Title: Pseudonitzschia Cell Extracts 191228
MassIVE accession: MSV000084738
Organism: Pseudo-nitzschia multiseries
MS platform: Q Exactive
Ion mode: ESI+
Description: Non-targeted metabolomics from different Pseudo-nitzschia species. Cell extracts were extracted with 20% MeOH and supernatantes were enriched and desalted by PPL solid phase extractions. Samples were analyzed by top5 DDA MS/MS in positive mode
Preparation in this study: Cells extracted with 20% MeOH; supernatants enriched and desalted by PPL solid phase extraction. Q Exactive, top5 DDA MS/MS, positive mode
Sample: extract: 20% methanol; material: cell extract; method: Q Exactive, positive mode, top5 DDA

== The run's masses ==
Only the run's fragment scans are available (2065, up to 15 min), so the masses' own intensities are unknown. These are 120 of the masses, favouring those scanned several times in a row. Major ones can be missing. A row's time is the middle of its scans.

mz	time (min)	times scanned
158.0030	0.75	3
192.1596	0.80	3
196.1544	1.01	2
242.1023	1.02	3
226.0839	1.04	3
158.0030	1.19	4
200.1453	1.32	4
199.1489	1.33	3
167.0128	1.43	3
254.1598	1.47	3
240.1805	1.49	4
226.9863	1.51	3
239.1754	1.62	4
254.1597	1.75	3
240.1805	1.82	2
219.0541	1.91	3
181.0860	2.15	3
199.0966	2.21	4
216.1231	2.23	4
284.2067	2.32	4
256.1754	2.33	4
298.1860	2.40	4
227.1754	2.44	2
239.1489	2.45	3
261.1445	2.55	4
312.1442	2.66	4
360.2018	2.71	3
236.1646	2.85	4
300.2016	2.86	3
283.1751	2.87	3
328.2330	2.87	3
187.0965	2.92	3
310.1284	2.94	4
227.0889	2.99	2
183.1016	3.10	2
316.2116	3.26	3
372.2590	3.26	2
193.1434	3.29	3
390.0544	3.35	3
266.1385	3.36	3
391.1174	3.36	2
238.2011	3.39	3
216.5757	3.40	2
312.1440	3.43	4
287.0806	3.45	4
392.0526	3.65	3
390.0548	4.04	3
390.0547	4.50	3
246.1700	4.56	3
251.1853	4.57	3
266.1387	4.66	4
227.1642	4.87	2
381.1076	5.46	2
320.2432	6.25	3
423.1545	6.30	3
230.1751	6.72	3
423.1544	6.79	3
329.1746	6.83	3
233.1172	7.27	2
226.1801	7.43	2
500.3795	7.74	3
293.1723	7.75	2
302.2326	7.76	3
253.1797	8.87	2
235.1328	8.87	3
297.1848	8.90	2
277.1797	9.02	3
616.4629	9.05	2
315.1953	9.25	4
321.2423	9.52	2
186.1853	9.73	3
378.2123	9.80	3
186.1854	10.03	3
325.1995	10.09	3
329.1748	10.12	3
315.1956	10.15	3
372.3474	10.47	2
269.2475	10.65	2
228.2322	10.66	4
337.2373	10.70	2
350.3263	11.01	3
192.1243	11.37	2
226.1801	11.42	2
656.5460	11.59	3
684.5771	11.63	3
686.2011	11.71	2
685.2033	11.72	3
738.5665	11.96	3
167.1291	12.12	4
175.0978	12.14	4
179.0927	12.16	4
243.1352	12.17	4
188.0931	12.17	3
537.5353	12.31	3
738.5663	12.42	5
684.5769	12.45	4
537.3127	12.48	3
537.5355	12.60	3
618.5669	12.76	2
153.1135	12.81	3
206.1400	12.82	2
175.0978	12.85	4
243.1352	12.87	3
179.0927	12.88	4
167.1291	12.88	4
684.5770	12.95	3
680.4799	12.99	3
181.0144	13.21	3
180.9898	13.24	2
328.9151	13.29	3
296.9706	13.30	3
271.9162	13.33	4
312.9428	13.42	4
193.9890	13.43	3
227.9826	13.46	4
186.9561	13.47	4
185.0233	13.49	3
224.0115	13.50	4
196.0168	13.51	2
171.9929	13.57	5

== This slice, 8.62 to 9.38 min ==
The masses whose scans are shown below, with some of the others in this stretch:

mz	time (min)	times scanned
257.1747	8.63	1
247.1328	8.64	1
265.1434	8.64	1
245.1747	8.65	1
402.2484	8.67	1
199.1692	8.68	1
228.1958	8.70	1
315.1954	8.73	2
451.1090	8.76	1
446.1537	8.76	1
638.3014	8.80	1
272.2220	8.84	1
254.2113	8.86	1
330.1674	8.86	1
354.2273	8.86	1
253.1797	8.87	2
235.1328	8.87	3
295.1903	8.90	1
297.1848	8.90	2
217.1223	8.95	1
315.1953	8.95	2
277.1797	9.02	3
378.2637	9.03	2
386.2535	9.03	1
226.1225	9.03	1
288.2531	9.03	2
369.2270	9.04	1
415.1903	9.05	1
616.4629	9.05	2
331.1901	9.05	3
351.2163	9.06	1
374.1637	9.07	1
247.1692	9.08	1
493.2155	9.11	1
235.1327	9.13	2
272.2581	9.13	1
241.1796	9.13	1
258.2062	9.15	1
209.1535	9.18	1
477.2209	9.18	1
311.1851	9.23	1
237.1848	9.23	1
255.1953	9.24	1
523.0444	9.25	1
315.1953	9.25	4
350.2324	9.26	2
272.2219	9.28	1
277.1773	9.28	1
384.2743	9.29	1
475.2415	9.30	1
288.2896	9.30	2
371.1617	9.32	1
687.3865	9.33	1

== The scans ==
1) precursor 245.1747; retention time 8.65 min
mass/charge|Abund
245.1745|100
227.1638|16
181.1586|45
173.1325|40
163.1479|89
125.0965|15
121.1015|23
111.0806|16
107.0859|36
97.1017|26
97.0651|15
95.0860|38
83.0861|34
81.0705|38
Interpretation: Tentatively Brassylic acid, O=C(O)CCCCCCCCCCCC(=O)O or a related isomer (C13H24O4, [M+H]+). Class: Fatty Acyls.
Assigned peaks: 81.0705 = C6H9+ loss of C7H16O4 | 83.0861 = C6H11+ loss of C7H14O4 | 95.0860 = C7H11+ loss of C6H14O4 | 97.0651 = C6H9O+ loss of C7H16O3 | 97.1017 = C7H13+ loss of C6H12O4 | 107.0859 = C8H11+ | 111.0806 = C7H11O+ loss of C6H14O3 | 121.1015 = C9H13+ | 125.0965 = C8H13O+ loss of C5H12O3 | 163.1479 = C12H19+ | 173.1325 = C13H17+ | 181.1586 = C12H21O+ loss of CH2O2 + H2O | 245.1745 = C13H25O4+ precursor

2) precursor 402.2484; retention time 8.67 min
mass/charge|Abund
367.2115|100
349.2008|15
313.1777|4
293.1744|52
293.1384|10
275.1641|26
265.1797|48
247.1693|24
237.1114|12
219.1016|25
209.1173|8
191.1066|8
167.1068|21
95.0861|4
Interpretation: C20H36NO7+; most likely C20H32O7 as [M+NH4]+. No structure assigned.
Assigned peaks: 167.1068 = C10H15O2+ | 191.1066 = C12H15O2+ | 209.1173 = C12H17O3+ loss of C8H19NO4 | 219.1016 = C13H15O3+ | 265.1797 = C16H25O3+ loss of C4H11NO4 | 275.1641 = C17H23O3+ | 367.2115 = C20H31O6+ loss of H2O + NH3

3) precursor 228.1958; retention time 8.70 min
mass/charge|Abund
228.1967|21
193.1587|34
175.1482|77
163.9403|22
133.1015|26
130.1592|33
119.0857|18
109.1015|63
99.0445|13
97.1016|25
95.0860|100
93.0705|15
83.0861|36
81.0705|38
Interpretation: The ion is C13H26NO2+. Class: Fatty Acyls.
Assigned peaks: 81.0705 = C6H9+ loss of C7H17NO2 | 83.0861 = C6H11+ loss of C7H15NO2 | 93.0705 = C7H9+ | 95.0860 = C7H11+ loss of C6H15NO2 | 97.1016 = C7H13+ loss of C6H13NO2 | 99.0445 = C5H7O2+ loss of C8H19N | 109.1015 = C8H13+ loss of C5H13NO2 | 119.0857 = C9H11+ | 130.1592 = C8H20N+ loss of C5H6O2 | 133.1015 = C10H13+ | 175.1482 = C13H19+ loss of 2 H2O + NH3 | 193.1587 = C13H21O+ loss of H2O + NH3 | 228.1967 = C13H26NO2+ precursor

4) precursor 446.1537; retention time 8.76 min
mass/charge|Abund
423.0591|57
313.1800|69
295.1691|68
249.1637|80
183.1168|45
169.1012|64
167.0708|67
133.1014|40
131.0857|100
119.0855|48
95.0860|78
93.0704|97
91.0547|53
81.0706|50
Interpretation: Candidate ion formulas, none certain: C25H24N3O3S+ 0.28. Small ions: 169.1012 C13H13+, 167.0708 C9H11O3+, 133.1014 C10H13+, 131.0857 C10H11+, 119.0855 C9H11+, 95.0860 C7H11+, 93.0704 C7H9+, 91.0547 C7H7+, 81.0706 C6H9+.

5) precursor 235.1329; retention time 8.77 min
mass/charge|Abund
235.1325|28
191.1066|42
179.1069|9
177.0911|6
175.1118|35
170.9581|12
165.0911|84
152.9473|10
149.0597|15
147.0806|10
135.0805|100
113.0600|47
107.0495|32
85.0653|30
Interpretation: The ion is C14H19O3+.
Assigned peaks: 85.0653 = C5H9O+ loss of C9H10O2 | 107.0495 = C7H7O+ loss of C7H12O2 | 113.0600 = C6H9O2+ loss of C8H10O | 135.0805 = C9H11O+ loss of C5H8O2 | 147.0806 = C10H11O+ loss of C4H8O2 | 149.0597 = C9H9O2+ loss of C5H10O | 165.0911 = C10H13O2+ loss of C4H6O | 175.1118 = C12H15O+ loss of C2H4O2 | 177.0911 = C11H13O2+ loss of C3H6O | 179.1069 = C11H15O2+ loss of C3H4O | 191.1066 = C12H15O2+ loss of C2H4O | 235.1325 = C14H19O3+ precursor

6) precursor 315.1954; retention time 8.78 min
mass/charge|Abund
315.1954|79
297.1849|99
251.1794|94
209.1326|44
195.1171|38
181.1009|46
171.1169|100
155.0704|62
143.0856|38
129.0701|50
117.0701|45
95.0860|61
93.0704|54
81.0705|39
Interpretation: The ion is C20H27O3+.
Assigned peaks: 81.0705 = C6H9+ | 93.0704 = C7H9+ | 95.0860 = C7H11+ | 117.0701 = C9H9+ loss of C11H18O3 | 129.0701 = C10H9+ loss of C10H18O3 | 143.0856 = C11H11+ loss of C9H16O3 | 155.0704 = C8H11O3+ loss of C12H16 | 171.1169 = C13H15+ loss of C7H12O3 | 181.1009 = C14H13+ loss of C6H14O3 | 195.1171 = C15H15+ loss of C5H12O3 | 209.1326 = C16H17+ loss of C4H10O3 | 251.1794 = C19H23+ loss of CH2O2 + H2O | 297.1849 = C20H25O2+ loss of H2O | 315.1954 = C20H27O3+ precursor

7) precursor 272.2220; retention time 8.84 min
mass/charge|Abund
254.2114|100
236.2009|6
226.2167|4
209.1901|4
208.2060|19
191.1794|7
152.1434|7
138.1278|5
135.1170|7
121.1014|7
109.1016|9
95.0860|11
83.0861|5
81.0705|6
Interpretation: C15H30NO3+; most likely C15H29NO3 as [M+H]+. No structure assigned.
Assigned peaks: 81.0705 = C6H9+ loss of C9H21NO3 | 83.0861 = C6H11+ loss of C9H19NO3 | 95.0860 = C7H11+ loss of C8H19NO3 | 109.1016 = C8H13+ loss of C7H17NO3 | 121.1014 = C9H13+ | 135.1170 = C10H15+ | 138.1278 = C9H16N+ loss of C6H14O3 | 152.1434 = C10H18N+ loss of C5H12O3 | 191.1794 = C14H23+ | 208.2060 = C14H26N+ loss of CH2O2 + H2O | 209.1901 = C14H25O+ loss of CH5NO2 | 226.2167 = C14H28NO+ loss of CH2O2 | 236.2009 = C15H26NO+ loss of 2 H2O | 254.2114 = C15H28NO2+ loss of H2O
Ranked candidates for C15H29NO3 [M+H]+: 15-amino-15-oxopentadecanoic acid, NC(=O)CCCCCCCCCCCCCC(=O)O (in silico) (0.16) | other (0.84)

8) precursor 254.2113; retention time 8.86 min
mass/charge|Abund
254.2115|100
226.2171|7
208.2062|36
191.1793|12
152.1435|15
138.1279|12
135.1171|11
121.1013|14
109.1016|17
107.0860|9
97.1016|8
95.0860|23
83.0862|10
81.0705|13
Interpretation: Elutes with scan 7, and together they fit one molecule, C15H29NO3, as [M+H]+ there and [M+H-H2O]+ here. So this ion is probably C15H28NO2+.
Assigned peaks: 81.0705 = C6H9+ loss of C9H19NO2 | 83.0862 = C6H11+ loss of C9H17NO2 | 95.0860 = C7H11+ loss of C8H17NO2 | 97.1016 = C7H13+ loss of C8H15NO2 | 107.0860 = C8H11+ loss of C7H17NO2 | 109.1016 = C8H13+ loss of C7H15NO2 | 121.1013 = C9H13+ loss of C6H15NO2 | 135.1171 = C10H15+ loss of C5H13NO2 | 138.1279 = C9H16N+ loss of C6H12O2 | 152.1435 = C10H18N+ loss of C5H10O2 | 191.1793 = C14H23+ loss of CH5NO2 | 208.2062 = C14H26N+ loss of CH2O2 | 226.2171 = C14H28NO+ loss of CO | 254.2115 = C15H28NO2+ precursor

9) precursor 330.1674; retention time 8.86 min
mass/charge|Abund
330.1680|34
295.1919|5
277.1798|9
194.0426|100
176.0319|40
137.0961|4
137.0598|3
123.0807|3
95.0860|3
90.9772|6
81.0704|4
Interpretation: Tentative composition C17H25NNaO4+.
Assigned peaks: 176.0319 = C7H7NNaO3+ loss of C10H18O | 194.0426 = C7H9NNaO4+ loss of C10H16 | 277.1798 = C17H25O3+ loss of NNaO | 330.1680 = C17H25NNaO4+ precursor

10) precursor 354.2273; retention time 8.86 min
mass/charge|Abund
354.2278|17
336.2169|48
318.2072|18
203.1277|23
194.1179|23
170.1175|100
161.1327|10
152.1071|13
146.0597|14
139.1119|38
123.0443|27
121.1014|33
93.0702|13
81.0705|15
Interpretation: C19H32NO5+; most likely C19H31NO5 as [M+H]+. No structure assigned.
Assigned peaks: 81.0705 = C6H9+ | 93.0702 = C7H9+ | 121.1014 = C9H13+ | 123.0443 = C7H7O2+ | 139.1119 = C9H15O+ | 146.0597 = C9H8NO+ | 152.1071 = C9H14NO+ | 161.1327 = C12H17+ loss of C7H15NO5 | 170.1175 = C9H16NO2+ loss of C10H16O3 | 194.1179 = C11H16NO2+ loss of C8H16O3 | 203.1277 = C10H19O4+ loss of C9H13NO | 318.2072 = C19H28NO3+ loss of 2 H2O | 354.2278 = C19H32NO5+ precursor

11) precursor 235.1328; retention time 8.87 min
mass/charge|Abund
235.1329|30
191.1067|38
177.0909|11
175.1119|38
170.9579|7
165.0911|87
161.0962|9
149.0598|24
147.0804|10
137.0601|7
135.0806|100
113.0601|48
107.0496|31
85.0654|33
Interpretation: The ion is C14H19O3+.
Assigned peaks: 85.0654 = C5H9O+ loss of C9H10O2 | 107.0496 = C7H7O+ loss of C7H12O2 | 113.0601 = C6H9O2+ loss of C8H10O | 135.0806 = C9H11O+ loss of C5H8O2 | 137.0601 = C8H9O2+ loss of C6H10O | 147.0804 = C10H11O+ loss of C4H8O2 | 149.0598 = C9H9O2+ loss of C5H10O | 161.0962 = C11H13O+ loss of C3H6O2 | 165.0911 = C10H13O2+ loss of C4H6O | 175.1119 = C12H15O+ loss of C2H4O2 | 177.0909 = C11H13O2+ loss of C3H6O | 191.1067 = C12H15O2+ loss of C2H4O | 235.1329 = C14H19O3+ precursor

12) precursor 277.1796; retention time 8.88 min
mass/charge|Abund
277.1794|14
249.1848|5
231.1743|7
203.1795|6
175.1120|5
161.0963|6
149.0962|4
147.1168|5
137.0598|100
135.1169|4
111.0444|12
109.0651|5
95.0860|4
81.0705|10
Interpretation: The ion is C17H25O3+.
Assigned peaks: 81.0705 = C6H9+ loss of C11H16O3 | 95.0860 = C7H11+ loss of C10H14O3 | 109.0651 = C7H9O+ loss of C10H16O2 | 111.0444 = C6H7O2+ loss of C11H18O | 135.1169 = C10H15+ loss of C7H10O3 | 137.0598 = C8H9O2+ loss of C9H16O | 147.1168 = C11H15+ loss of C6H10O3 | 161.0963 = C11H13O+ loss of C6H12O2 | 175.1120 = C12H15O+ loss of C5H10O2 | 203.1795 = C15H23+ loss of C2H2O3 | 231.1743 = C16H23O+ loss of CH2O2 | 249.1848 = C16H25O2+ loss of CO | 277.1794 = C17H25O3+ precursor

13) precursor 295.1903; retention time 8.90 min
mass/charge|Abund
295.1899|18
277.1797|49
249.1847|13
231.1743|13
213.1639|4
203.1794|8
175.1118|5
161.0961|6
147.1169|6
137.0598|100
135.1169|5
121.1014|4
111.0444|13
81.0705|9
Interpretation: C17H27O4+; most likely C17H26O4 as [M+H]+. No structure assigned.
Assigned peaks: 81.0705 = C6H9+ | 111.0444 = C6H7O2+ loss of C11H20O2 | 121.1014 = C9H13+ loss of C8H14O4 | 135.1169 = C10H15+ loss of C7H12O4 | 137.0598 = C8H9O2+ loss of C9H18O2 | 147.1169 = C11H15+ loss of C6H12O4 | 161.0961 = C11H13O+ loss of C6H14O3 | 175.1118 = C12H15O+ loss of C5H12O3 | 203.1794 = C15H23+ loss of C2H4O4 | 213.1639 = C16H21+ | 231.1743 = C16H23O+ loss of CH2O2 + H2O | 249.1847 = C16H25O2+ loss of CH2O2 | 277.1797 = C17H25O3+ loss of H2O | 295.1899 = C17H27O4+ precursor

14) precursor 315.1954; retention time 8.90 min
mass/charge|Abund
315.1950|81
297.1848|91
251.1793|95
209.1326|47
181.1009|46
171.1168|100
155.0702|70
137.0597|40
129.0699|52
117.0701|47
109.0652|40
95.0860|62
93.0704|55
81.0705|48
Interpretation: The ion is C20H27O3+.
Assigned peaks: 81.0705 = C6H9+ | 93.0704 = C7H9+ | 95.0860 = C7H11+ | 109.0652 = C7H9O+ | 117.0701 = C9H9+ loss of C11H18O3 | 129.0699 = C10H9+ loss of C10H18O3 | 137.0597 = C8H9O2+ loss of C12H18O | 155.0702 = C8H11O3+ loss of C12H16 | 171.1168 = C13H15+ loss of C7H12O3 | 181.1009 = C14H13+ loss of C6H14O3 | 209.1326 = C16H17+ loss of C4H10O3 | 251.1793 = C19H23+ loss of CH2O2 + H2O | 297.1848 = C20H25O2+ loss of H2O | 315.1950 = C20H27O3+ precursor

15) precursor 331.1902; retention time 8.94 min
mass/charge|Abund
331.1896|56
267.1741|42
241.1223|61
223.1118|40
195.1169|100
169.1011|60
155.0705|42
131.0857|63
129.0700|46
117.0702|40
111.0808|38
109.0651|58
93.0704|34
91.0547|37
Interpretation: The ion is C20H27O4+.
Assigned peaks: 91.0547 = C7H7+ | 93.0704 = C7H9+ | 109.0651 = C7H9O+ | 111.0808 = C7H11O+ | 117.0702 = C9H9+ | 129.0700 = C10H9+ | 131.0857 = C10H11+ | 155.0705 = C8H11O3+ loss of C12H16O | 169.1011 = C13H13+ loss of C7H14O4 | 195.1169 = C15H15+ loss of C5H12O4 | 241.1223 = C16H17O2+ loss of C4H10O2 | 267.1741 = C19H23O+ loss of CH2O2 + H2O | 331.1896 = C20H27O4+ precursor

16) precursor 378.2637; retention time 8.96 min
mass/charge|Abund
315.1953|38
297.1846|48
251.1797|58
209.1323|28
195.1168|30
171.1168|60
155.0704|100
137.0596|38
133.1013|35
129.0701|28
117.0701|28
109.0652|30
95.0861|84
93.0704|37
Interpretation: C22H36NO4+; most likely C22H32O4 as [M+NH4]+. No structure assigned.
Assigned peaks: 93.0704 = C7H9+ | 95.0861 = C7H11+ | 109.0652 = C7H9O+ | 117.0701 = C9H9+ | 129.0701 = C10H9+ | 133.1013 = C10H13+ | 137.0596 = C8H9O2+ | 155.0704 = C8H11O3+ | 171.1168 = C13H15+ | 195.1168 = C15H15+ | 251.1797 = C19H23+
Ranked candidates for C22H32O4 [M+NH4]+: Iloprost, CC#CCC(C)C(O)C=CC1C(O)CC2CC(=CCCCC(=O)O)CC21 (0.15) | other (0.85)

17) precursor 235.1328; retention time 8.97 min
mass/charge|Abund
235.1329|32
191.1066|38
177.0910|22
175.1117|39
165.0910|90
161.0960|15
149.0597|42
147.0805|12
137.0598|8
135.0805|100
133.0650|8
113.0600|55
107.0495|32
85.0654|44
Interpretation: The ion is C14H19O3+.
Assigned peaks: 85.0654 = C5H9O+ loss of C9H10O2 | 107.0495 = C7H7O+ loss of C7H12O2 | 113.0600 = C6H9O2+ loss of C8H10O | 133.0650 = C9H9O+ loss of C5H10O2 | 135.0805 = C9H11O+ loss of C5H8O2 | 137.0598 = C8H9O2+ loss of C6H10O | 147.0805 = C10H11O+ loss of C4H8O2 | 149.0597 = C9H9O2+ loss of C5H10O | 161.0960 = C11H13O+ loss of C3H6O2 | 165.0910 = C10H13O2+ loss of C4H6O | 175.1117 = C12H15O+ loss of C2H4O2 | 177.0910 = C11H13O2+ loss of C3H6O | 191.1066 = C12H15O2+ loss of C2H4O | 235.1329 = C14H19O3+ precursor

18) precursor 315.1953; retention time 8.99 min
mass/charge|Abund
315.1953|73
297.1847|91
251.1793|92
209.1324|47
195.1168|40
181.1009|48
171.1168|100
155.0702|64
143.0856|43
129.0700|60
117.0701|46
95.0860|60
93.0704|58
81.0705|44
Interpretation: The ion is C20H27O3+.
Assigned peaks: 81.0705 = C6H9+ | 93.0704 = C7H9+ | 95.0860 = C7H11+ | 117.0701 = C9H9+ loss of C11H18O3 | 129.0700 = C10H9+ loss of C10H18O3 | 143.0856 = C11H11+ loss of C9H16O3 | 155.0702 = C8H11O3+ loss of C12H16 | 171.1168 = C13H15+ loss of C7H12O3 | 181.1009 = C14H13+ loss of C6H14O3 | 195.1168 = C15H15+ loss of C5H12O3 | 209.1324 = C16H17+ loss of C4H10O3 | 251.1793 = C19H23+ loss of CH2O2 + H2O | 315.1953 = C20H27O3+ precursor

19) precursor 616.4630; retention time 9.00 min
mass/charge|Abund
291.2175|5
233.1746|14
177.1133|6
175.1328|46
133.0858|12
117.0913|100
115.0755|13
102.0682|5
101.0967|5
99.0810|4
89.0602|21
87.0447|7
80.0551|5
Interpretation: [M+NH4]+ of C30H62O11: PPG (10), CC(O)COC(C)COC(C)COC(C)COC(C)COC(C)COC(C)COC(C)COC(C)COC(C)CO, or an isomer much like it. Class: Organooxygen compounds.
Assigned peaks: 87.0447 = C4H7O2+ | 89.0602 = C4H9O2+ | 101.0967 = C6H13O+ | 115.0755 = C6H11O2+ | 117.0913 = C6H13O2+ | 133.0858 = C6H13O3+ | 175.1328 = C9H19O3+ | 177.1133 = C8H17O4+ | 233.1746 = C12H25O4+ | 291.2175 = C15H31O5+
Ranked candidates for C30H62O11 [M+NH4]+: PPG (10), CC(O)COC(C)COC(C)COC(C)COC(C)COC(C)COC(C)COC(C)COC(C)COC(C)CO (0.46) | CC(O)COC(C)COC(C)COC(C)COC(C)COCC(C)OCC(C)OCC(C)OCC(C)OCC(C)O (0.10) | other (0.44)

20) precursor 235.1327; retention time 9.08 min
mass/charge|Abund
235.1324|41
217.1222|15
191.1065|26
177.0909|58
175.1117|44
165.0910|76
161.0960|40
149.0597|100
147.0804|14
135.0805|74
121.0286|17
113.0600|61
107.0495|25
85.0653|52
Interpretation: C14H19O3+; most likely C14H18O3 as [M+H]+. No structure assigned.
Assigned peaks: 85.0653 = C5H9O+ loss of C9H10O2 | 107.0495 = C7H7O+ loss of C7H12O2 | 113.0600 = C6H9O2+ loss of C8H10O | 121.0286 = C7H5O2+ loss of C7H14O | 135.0805 = C9H11O+ loss of C5H8O2 | 147.0804 = C10H11O+ loss of C4H8O2 | 149.0597 = C9H9O2+ loss of C5H10O | 161.0960 = C11H13O+ loss of C3H6O2 | 165.0910 = C10H13O2+ loss of C4H6O | 175.1117 = C12H15O+ loss of C2H4O2 | 177.0909 = C11H13O2+ loss of C3H6O | 191.1065 = C12H15O2+ loss of C2H4O | 217.1222 = C14H17O2+ loss of H2O | 235.1324 = C14H19O3+ precursor

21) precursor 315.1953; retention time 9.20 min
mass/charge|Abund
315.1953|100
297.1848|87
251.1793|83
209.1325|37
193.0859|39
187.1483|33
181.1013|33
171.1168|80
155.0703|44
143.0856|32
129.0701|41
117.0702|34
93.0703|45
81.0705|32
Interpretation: The ion is C20H27O3+.
Assigned peaks: 81.0705 = C6H9+ | 93.0703 = C7H9+ | 117.0702 = C9H9+ loss of C11H18O3 | 129.0701 = C10H9+ loss of C10H18O3 | 143.0856 = C11H11+ loss of C9H16O3 | 155.0703 = C8H11O3+ loss of C12H16 | 171.1168 = C13H15+ loss of C7H12O3 | 181.1013 = C14H13+ loss of C6H14O3 | 187.1483 = C14H19+ loss of C6H8O3 | 193.0859 = C11H13O3+ loss of C9H14 | 209.1325 = C16H17+ loss of C4H10O3 | 251.1793 = C19H23+ loss of CH2O2 + H2O | 297.1848 = C20H25O2+ loss of H2O | 315.1953 = C20H27O3+ precursor

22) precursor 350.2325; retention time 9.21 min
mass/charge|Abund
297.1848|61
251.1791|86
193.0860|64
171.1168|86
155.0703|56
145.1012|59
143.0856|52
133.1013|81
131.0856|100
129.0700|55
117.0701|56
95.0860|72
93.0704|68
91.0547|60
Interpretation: C20H32NO4+; most likely C20H28O4 as [M+NH4]+. No structure assigned.
Assigned peaks: 91.0547 = C7H7+ | 93.0704 = C7H9+ | 95.0860 = C7H11+ | 117.0701 = C9H9+ | 129.0700 = C10H9+ | 131.0856 = C10H11+ | 133.1013 = C10H13+ | 143.0856 = C11H11+ | 145.1012 = C11H13+ | 155.0703 = C8H11O3+ loss of C12H21NO | 171.1168 = C13H15+ loss of C7H17NO4 | 193.0860 = C11H13O3+ loss of C9H19NO | 251.1791 = C19H23+ | 297.1848 = C20H25O2+ loss of 2 H2O + NH3

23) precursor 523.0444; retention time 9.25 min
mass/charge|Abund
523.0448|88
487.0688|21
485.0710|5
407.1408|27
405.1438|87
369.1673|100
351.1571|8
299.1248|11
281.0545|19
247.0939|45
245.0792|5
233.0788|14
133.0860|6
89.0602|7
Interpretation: Precursor loses HCl to 487.0688. Small ions: 133.0860 C6H13O3+, 89.0602 C4H9O2+.

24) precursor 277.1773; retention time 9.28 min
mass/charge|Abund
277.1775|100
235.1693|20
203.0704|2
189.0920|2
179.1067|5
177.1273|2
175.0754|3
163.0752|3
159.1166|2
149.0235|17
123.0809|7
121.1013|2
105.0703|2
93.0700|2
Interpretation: The ion is C15H26NaO3+. This ion alone may not settle the call.
Assigned peaks: 93.0700 = C7H9+ loss of C8H17NaO3 | 105.0703 = C8H9+ | 121.1013 = C9H13+ loss of C6H13NaO3 | 123.0809 = C8H11O+ loss of C7H15NaO2 | 159.1166 = C12H15+ | 177.1273 = C12H17O+ | 179.1067 = C11H15O2+ | 235.1693 = C15H23O2+ | 277.1775 = C15H26NaO3+ precursor

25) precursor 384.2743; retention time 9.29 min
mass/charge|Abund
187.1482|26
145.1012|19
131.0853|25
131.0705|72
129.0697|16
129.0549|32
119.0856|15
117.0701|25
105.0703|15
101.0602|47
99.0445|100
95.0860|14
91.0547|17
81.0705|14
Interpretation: Likely the lipid FA 20:4;O3 methyl ester (C21H34O5, [M+NH4]+).
Assigned peaks: 81.0705 = C6H9+ | 91.0547 = C7H7+ | 95.0860 = C7H11+ | 99.0445 = C5H7O2+ | 101.0602 = C5H9O2+ | 105.0703 = C8H9+ | 117.0701 = C9H9+ | 119.0856 = C9H11+ | 129.0549 = C6H9O3+ | 129.0697 = C10H9+ | 131.0705 = C6H11O3+ | 131.0853 = C10H11+ | 145.1012 = C11H13+ | 187.1482 = C14H19+

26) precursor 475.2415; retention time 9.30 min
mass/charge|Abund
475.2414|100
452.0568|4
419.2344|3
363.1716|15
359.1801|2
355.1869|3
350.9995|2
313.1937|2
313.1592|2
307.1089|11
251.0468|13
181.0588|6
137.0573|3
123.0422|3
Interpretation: Candidate ion formulas, none certain: C23H36N2NaO7+ 0.12.

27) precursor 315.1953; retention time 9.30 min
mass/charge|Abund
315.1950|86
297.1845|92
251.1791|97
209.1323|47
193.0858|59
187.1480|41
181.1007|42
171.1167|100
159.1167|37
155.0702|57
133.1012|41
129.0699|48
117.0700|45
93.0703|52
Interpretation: Comes out with scan 22, and together they fit one molecule, C20H28O4, as [M+NH4]+ there and [M+H-H2O]+ here. The ion is then C20H27O3+.
Assigned peaks: 93.0703 = C7H9+ | 117.0700 = C9H9+ loss of C11H18O3 | 129.0699 = C10H9+ loss of C10H18O3 | 133.1012 = C10H13+ loss of C10H14O3 | 155.0702 = C8H11O3+ loss of C12H16 | 159.1167 = C12H15+ loss of C8H12O3 | 171.1167 = C13H15+ loss of C7H12O3 | 181.1007 = C14H13+ loss of C6H14O3 | 187.1480 = C14H19+ loss of C6H8O3 | 193.0858 = C11H13O3+ loss of C9H14 | 209.1323 = C16H17+ loss of C4H10O3 | 315.1950 = C20H27O3+ precursor

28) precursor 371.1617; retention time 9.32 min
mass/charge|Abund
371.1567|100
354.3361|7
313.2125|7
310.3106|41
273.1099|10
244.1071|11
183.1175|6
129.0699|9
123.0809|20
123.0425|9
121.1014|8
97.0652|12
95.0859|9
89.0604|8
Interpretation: Appears at about the same time as scan 22, and together they fit one molecule, C20H28O4, as [M+NH4]+ there and [M+K]+ here. From this scan alone: Small ions: 129.0699 C10H9+, 123.0809 C8H11O+, 121.1014 C9H13+, 97.0652 C6H9O+, 95.0859 C7H11+, 89.0604 C4H9O2+.

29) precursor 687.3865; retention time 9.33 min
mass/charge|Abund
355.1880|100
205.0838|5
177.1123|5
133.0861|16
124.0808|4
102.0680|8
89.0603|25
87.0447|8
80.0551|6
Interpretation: Comes out with scan 22, and the two masses fit one molecule, C20H28O4, as [M+NH4]+ there and [2M+Na]+ here. That would make the ion C40H56NaO8+.
Assigned peaks: 87.0447 = C4H7O2+ | 205.0838 = C10H14NaO3+ | 355.1880 = C20H28NaO4+

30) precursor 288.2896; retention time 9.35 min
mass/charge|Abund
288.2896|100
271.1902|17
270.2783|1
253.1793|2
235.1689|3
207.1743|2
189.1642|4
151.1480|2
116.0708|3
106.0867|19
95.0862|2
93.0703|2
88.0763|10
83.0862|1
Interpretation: The ion is C17H38NO2+.

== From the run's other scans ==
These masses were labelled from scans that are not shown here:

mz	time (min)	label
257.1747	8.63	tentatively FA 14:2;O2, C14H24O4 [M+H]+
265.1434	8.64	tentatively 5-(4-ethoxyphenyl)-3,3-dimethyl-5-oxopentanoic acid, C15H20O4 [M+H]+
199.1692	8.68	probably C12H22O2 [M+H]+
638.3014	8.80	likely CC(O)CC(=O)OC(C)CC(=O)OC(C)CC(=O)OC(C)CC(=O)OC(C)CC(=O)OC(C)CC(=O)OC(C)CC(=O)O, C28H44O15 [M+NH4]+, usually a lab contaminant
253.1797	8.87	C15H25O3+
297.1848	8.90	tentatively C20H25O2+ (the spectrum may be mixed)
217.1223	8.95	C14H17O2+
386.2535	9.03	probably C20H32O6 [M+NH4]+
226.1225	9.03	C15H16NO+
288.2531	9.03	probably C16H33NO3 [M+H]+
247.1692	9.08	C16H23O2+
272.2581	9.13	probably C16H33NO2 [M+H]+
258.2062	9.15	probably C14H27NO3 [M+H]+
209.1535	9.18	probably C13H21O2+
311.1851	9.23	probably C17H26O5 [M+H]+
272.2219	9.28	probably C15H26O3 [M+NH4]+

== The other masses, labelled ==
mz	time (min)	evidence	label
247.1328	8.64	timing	probably [M+H-H2O]+ of the molecule that gives 265.1434 (C15H20O4)
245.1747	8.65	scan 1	tentatively Brassylic acid or an isomer, C13H24O4 [M+H]+, usually a lab contaminant
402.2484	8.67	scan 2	probably C20H32O7 [M+NH4]+
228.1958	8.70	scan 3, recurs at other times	C13H26NO2+ (perhaps background, or a peak's tail)
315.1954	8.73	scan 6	C20H27O3+
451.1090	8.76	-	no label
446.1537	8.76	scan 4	no label
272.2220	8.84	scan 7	probably C15H29NO3 [M+H]+
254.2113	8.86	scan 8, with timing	probably [M+H-H2O]+ of the molecule that gives 272.2220 (C15H29NO3)
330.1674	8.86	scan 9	tentatively C17H25NNaO4+
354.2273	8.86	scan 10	probably C19H31NO5 [M+H]+
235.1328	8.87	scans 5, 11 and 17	C14H19O3+
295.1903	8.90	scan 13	probably C17H26O4 [M+H]+
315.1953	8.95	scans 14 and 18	C20H27O3+
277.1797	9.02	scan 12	C17H25O3+
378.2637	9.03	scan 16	probably C22H32O4 [M+NH4]+
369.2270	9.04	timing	probably [M+H]+ of the molecule that gives 386.2535 (C20H32O6)
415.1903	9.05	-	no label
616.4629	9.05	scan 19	PPG (10) or an isomer, C30H62O11 [M+NH4]+, usually a lab contaminant
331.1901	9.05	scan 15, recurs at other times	C20H27O4+ (perhaps background, or a peak's tail)
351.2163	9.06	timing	probably [M+H-H2O]+ of the molecule that gives 386.2535 (C20H32O6)
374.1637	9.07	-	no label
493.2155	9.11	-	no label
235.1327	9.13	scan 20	probably C14H18O3 [M+H]+
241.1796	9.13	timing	probably [M+H-NH3]+ of the molecule that gives 258.2062 (C14H27NO3)
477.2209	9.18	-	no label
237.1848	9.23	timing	probably [M+H-H2O]+ of the molecule that gives 272.2219 (C15H26O3)
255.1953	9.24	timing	probably [M+H]+ of the molecule that gives 272.2219 (C15H26O3)
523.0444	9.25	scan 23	no label
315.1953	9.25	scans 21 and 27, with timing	probably [M+H-H2O]+ of the molecule that gives 350.2324 (C20H28O4)
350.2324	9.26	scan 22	probably C20H28O4 [M+NH4]+
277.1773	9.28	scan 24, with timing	probably [M+Na]+ of the molecule that gives 272.2219 (C15H26O3)
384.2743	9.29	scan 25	likely FA 20:4;O3 methyl ester, C21H34O5 [M+NH4]+
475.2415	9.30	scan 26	no label
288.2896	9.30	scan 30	probably C17H38NO2+
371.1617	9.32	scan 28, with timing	probably [M+K]+ of the molecule that gives 350.2324 (C20H28O4)
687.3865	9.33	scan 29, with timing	probably [2M+Na]+ of the molecule that gives 350.2324 (C20H28O4)

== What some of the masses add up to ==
- At 8.64 min, 2 masses probably come from one molecule, tentatively 5-(4-ethoxyphenyl)-3,3-dimethyl-5-oxopentanoic acid (C15H20O4): 265.1434 [M+H]+ and 247.1328 [M+H-H2O]+.
- At 8.84 min, 2 masses probably come from one molecule, C15H29NO3: 272.2220 [M+H]+ and 254.2113 [M+H-H2O]+.
- At 9.03 min, 3 masses probably come from one molecule, C20H32O6: 386.2535 [M+NH4]+, 369.2270 [M+H]+ and 351.2163 [M+H-H2O]+.
- At 9.15 min, 2 masses probably come from one molecule, C14H27NO3: 258.2062 [M+H]+ and 241.1796 [M+H-NH3]+.
- At 9.26 min, 4 masses probably come from one molecule, C20H28O4: 350.2324 [M+NH4]+, 371.1617 [M+K]+, 315.1953 [M+H-H2O]+ and 687.3865 [2M+Na]+.
- At 9.28 min, 4 masses probably come from one molecule, C15H26O3: 272.2219 [M+NH4]+, 255.1953 [M+H]+, 277.1773 [M+Na]+ and 237.1848 [M+H-H2O]+.